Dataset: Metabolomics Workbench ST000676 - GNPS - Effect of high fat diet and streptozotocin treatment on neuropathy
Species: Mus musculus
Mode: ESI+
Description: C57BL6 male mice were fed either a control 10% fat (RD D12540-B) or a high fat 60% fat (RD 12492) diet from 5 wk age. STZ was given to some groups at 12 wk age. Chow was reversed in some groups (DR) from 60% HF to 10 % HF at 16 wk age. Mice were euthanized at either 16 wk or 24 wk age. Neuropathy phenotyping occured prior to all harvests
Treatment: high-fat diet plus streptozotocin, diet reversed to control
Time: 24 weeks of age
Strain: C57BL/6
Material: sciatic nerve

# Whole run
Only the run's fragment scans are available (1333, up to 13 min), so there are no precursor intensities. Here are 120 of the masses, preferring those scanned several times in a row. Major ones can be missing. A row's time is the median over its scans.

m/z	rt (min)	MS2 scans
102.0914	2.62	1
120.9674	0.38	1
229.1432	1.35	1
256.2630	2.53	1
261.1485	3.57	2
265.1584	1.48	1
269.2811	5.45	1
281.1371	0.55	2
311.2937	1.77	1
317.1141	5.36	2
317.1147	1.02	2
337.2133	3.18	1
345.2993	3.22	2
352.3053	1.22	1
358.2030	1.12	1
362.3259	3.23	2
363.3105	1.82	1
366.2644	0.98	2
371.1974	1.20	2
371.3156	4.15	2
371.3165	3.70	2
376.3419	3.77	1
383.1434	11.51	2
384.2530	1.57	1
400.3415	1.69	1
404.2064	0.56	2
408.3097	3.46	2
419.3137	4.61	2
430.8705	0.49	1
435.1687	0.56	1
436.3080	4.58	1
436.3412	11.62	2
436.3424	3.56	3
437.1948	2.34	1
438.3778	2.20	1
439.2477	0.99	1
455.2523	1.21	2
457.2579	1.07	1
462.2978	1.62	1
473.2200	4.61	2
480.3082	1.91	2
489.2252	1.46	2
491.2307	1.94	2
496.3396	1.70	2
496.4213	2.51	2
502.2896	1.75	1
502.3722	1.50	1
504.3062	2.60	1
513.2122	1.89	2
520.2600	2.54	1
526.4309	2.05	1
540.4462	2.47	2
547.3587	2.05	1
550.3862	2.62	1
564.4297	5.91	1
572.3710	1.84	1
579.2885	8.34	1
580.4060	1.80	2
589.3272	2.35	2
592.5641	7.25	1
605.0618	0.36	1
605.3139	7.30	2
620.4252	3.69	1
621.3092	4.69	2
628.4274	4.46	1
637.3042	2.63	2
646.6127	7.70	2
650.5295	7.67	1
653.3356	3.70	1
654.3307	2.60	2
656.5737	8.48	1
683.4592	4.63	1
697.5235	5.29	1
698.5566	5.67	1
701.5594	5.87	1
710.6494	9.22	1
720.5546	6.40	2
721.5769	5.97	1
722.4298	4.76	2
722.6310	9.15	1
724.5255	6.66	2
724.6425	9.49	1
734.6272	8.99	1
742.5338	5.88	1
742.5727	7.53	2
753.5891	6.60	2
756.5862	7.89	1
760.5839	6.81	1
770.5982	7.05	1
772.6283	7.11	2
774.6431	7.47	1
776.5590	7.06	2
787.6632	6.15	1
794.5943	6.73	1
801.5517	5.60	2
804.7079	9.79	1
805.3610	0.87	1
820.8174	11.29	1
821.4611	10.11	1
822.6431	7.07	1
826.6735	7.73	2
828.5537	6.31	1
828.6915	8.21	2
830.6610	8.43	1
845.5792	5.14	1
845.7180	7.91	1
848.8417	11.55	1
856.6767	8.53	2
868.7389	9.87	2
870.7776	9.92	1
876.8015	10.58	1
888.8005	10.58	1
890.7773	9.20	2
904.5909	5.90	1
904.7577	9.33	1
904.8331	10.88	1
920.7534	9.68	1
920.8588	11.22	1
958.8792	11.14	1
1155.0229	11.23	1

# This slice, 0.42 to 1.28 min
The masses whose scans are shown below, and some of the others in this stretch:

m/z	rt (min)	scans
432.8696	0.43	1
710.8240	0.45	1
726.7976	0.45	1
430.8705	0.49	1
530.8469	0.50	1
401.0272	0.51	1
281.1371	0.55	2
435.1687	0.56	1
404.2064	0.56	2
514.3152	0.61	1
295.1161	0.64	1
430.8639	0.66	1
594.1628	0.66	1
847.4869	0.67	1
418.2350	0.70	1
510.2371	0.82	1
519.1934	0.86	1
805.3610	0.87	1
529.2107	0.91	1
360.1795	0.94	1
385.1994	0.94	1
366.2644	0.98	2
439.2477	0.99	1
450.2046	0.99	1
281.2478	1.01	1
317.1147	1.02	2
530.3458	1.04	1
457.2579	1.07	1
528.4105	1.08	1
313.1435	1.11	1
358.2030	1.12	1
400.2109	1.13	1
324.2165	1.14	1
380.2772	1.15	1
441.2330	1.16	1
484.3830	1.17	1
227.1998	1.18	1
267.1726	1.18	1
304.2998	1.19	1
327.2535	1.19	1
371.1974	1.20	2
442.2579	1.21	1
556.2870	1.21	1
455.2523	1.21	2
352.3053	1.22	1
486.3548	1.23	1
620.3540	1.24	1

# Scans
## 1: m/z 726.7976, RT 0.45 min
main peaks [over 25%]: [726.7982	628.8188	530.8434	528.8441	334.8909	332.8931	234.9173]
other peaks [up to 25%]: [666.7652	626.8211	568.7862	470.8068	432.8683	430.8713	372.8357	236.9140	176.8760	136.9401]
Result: Likely salt cluster ion: C7H13O22P2Na6K2+. Confidence 0.54.

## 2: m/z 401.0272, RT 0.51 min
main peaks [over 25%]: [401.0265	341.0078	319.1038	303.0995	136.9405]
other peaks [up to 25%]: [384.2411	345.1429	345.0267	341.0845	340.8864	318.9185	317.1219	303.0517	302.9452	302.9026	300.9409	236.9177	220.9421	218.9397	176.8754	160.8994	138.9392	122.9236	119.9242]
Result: Losses from the precursor: C2H4O2 to 341.0078, H3PO4 to 303.0517.

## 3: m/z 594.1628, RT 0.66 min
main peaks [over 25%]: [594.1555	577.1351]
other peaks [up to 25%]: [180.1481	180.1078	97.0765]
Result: Losses from the precursor: NH3 to 577.1351. By mass alone: 97.0765 C5H9N2+.

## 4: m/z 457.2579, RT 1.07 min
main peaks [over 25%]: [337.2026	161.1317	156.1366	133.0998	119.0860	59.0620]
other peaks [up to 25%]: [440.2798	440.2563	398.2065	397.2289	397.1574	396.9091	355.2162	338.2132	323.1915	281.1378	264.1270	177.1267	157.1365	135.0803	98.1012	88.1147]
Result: Tentative composition C27H37O6+. This ion alone may not settle the call. Confidence 0.82.
Peak assignments: 337.2026: C19H29O5+; 281.1378: C15H21O5+; 177.1267: C12H17O+; 161.1317: C12H17+; 135.0803: C9H11O+; 119.0860: C9H11+

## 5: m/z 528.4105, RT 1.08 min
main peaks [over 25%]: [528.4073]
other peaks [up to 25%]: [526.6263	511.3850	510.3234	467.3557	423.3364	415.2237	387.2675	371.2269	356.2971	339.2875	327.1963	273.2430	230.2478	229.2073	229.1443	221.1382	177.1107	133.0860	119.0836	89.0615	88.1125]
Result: Tentatively CCCCCCCCCCOCCOCCOCCOCCOCCOCCOCCOCCO or a related isomer (C26H54O9, [M+NH4]+). Confidence 0.53. Class: Organooxygen compounds.
Peak assignments: 528.4073: C26H58NO9+ precursor; 511.3850: C26H55O9+; 467.3557: C24H51O8+; 371.2269: C16H35O9+; 273.2430: C16H33O3+; 230.2478: C14H32NO+; 229.1443: C12H21O4+; 221.1382: C10H21O5+; 133.0860: C6H13O3+

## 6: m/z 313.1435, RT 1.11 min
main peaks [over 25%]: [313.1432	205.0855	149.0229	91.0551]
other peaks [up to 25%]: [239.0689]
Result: Likely Benzyl butyl phthalate, CCCCOC(=O)c1ccccc1C(=O)OCc1ccccc1 or a close isomer (C19H20O4, [M+H]+). Confidence 0.72. Class: Benzene and substituted derivatives.
Peak assignments: 313.1432: C19H21O4+ precursor; 205.0855: C12H13O3+; 149.0229: C8H5O3+; 91.0551: C7H7+

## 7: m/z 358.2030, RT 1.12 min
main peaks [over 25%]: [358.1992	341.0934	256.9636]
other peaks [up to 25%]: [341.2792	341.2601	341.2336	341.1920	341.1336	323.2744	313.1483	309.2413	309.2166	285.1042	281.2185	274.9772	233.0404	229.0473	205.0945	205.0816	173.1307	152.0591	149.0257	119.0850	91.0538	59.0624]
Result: By mass alone: 119.0850 C9H11+, 91.0538 C7H7+.

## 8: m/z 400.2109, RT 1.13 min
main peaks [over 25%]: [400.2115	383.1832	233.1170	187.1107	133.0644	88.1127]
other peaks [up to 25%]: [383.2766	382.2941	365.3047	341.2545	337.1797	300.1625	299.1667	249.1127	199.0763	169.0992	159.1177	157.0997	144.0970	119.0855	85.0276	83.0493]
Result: Tentative composition C23H30NO5+. Confidence 0.72.
Peak assignments: 400.2115: C23H30NO5+ precursor; 383.1832: C23H27O5+; 337.1797: C22H25O3+; 249.1127: C14H17O4+; 233.1170: C14H17O3+; 199.0763: C13H11O2+; 159.1177: C12H15+; 133.0644: C9H9O+; 119.0855: C9H11+; 85.0276: C4H5O2+; 83.0493: C5H7O+

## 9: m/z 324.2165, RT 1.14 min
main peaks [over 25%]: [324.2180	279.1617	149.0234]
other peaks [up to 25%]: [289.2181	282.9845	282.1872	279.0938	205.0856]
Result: Tentative composition C18H30NO4+. This scan alone may not settle the call.

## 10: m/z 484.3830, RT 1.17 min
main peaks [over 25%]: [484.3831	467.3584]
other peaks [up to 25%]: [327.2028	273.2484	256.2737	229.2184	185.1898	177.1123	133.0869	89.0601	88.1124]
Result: Composition C24H54NO8+; not identified further. Confidence 0.99. Class: Organooxygen compounds.
Peak assignments: 484.3831: C24H54NO8+ precursor; 467.3584: C24H51O8+; 327.2028: C14H31O8+; 185.1898: C12H25O+; 177.1123: C8H17O4+; 133.0869: C6H13O3+; 89.0601: C4H9O2+

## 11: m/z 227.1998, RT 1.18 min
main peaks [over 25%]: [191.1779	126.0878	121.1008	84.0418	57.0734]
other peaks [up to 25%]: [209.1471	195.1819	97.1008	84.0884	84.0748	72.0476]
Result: Composition C14H27O2+; not identified further. May be an in-source fragment.

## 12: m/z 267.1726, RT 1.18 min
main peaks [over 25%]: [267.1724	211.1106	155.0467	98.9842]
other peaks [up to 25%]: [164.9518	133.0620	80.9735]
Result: [M+H]+ of C12H27O4P; best candidate, uncertain: Tributyl phosphate, CCCCOP(=O)(OCCCC)OCCCC. Confidence 0.66. Class: Organic phosphoric acids and derivatives. This scan alone may not settle the call.
Peak assignments: 267.1724: C12H28O4P+ precursor; 211.1106: C8H20O4P+; 155.0467: C4H12O4P+; 98.9842: H4O4P+; 80.9735: H2O3P+
Possible structures for C12H27O4P [M+H]+ (probability): 0.66 Tributyl phosphate, CCCCOP(=O)(OCCCC)OCCCC; 0.05 Triisobutyl phosphate, CC(C)COP(=O)(OCC(C)C)OCC(C)C; 0.29 not listed

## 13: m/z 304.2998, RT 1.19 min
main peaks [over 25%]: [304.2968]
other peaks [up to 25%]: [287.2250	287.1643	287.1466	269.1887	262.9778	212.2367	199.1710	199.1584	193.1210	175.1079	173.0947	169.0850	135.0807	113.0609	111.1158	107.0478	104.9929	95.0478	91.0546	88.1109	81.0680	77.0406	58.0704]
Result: By mass alone: 91.0546 C7H7+.

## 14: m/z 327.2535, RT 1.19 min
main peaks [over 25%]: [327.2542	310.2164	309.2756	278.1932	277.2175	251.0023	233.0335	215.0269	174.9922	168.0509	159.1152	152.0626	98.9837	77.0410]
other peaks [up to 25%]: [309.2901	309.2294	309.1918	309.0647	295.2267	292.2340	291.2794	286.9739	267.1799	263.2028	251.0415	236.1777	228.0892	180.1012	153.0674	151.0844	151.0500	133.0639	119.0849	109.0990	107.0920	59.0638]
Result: Losses from the precursor: CH4O to 295.2267. By mass alone: 119.0849 C9H11+.

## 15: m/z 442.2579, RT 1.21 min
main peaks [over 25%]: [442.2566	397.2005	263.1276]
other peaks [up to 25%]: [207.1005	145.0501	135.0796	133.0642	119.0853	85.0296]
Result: Tentative composition C26H36NO5+. This ion alone may not settle the call. Confidence 0.59.
Peak assignments: 442.2566: C26H36NO5+ precursor; 397.2005: C24H29O5+; 263.1276: C15H19O4+; 207.1005: C12H15O3+; 145.0501: C6H9O4+; 135.0796: C9H11O+; 133.0642: C9H9O+; 119.0853: C9H11+

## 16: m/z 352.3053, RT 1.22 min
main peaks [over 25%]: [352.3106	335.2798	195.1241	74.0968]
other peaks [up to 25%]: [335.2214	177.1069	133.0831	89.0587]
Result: Tentative composition C18H42NO5+. This spectrum alone may not be enough to confirm it. Confidence 0.61.
Peak assignments: 335.2798: C18H39O5+

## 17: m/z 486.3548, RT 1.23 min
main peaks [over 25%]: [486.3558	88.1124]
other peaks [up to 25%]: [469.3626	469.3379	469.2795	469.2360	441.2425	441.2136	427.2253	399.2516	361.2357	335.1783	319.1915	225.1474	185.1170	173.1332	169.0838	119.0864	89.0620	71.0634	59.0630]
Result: By mass alone: 173.1332 C13H17+, 119.0864 C9H11+, 88.1124 C5H14N+. Formula candidates: C30H48NO4+ 0.09.

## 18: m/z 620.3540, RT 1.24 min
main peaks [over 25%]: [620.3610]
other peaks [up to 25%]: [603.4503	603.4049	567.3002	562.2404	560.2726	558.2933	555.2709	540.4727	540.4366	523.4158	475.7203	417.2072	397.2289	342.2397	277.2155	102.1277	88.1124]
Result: By mass alone: 102.1277 C6H16N+, 88.1124 C5H14N+.

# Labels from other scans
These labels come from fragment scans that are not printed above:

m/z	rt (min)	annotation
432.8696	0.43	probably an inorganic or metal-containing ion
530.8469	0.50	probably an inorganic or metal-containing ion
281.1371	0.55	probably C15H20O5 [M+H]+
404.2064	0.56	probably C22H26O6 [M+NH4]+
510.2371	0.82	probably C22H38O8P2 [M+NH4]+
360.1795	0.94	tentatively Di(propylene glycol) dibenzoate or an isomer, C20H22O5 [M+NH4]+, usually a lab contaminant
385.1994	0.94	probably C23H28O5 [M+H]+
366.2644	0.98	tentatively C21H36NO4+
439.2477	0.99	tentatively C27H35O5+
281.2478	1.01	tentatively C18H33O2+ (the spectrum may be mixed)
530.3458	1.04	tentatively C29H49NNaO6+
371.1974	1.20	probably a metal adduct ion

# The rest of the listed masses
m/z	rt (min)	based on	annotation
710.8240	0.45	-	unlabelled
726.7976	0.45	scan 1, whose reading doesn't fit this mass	unlabelled
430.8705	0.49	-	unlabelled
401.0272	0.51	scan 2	unlabelled
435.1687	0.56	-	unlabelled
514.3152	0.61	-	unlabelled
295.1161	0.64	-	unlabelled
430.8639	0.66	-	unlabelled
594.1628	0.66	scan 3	unlabelled
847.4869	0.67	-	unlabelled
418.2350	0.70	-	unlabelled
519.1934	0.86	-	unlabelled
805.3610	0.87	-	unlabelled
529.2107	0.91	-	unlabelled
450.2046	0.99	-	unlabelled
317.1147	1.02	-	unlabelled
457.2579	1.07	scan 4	tentatively C27H37O6+
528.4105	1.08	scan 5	tentatively CCCCCCCCCCOCCOCCOCCOCCOCCOCCOCCOCCO or an isomer, C26H54O9 [M+NH4]+, usually a lab contaminant
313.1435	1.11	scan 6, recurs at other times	likely Benzyl butyl phthalate or an isomer, C19H20O4 [M+H]+, usually a lab contaminant (perhaps background, or a peak's tail)
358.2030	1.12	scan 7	unlabelled
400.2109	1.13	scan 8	tentatively C23H30NO5+
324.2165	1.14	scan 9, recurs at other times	tentatively C18H30NO4+ (perhaps background, or a peak's tail)
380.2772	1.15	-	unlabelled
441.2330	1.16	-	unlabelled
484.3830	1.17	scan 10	C24H54NO8+
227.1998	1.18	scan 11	probably C14H27O2+
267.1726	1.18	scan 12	tentatively Tributyl phosphate, C12H27O4P [M+H]+, usually a lab contaminant
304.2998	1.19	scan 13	unlabelled
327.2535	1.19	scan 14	unlabelled
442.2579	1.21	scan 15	tentatively C26H36NO5+
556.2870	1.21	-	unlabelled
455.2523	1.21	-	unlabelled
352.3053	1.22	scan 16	tentatively C18H42NO5+
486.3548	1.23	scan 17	unlabelled
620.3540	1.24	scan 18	unlabelled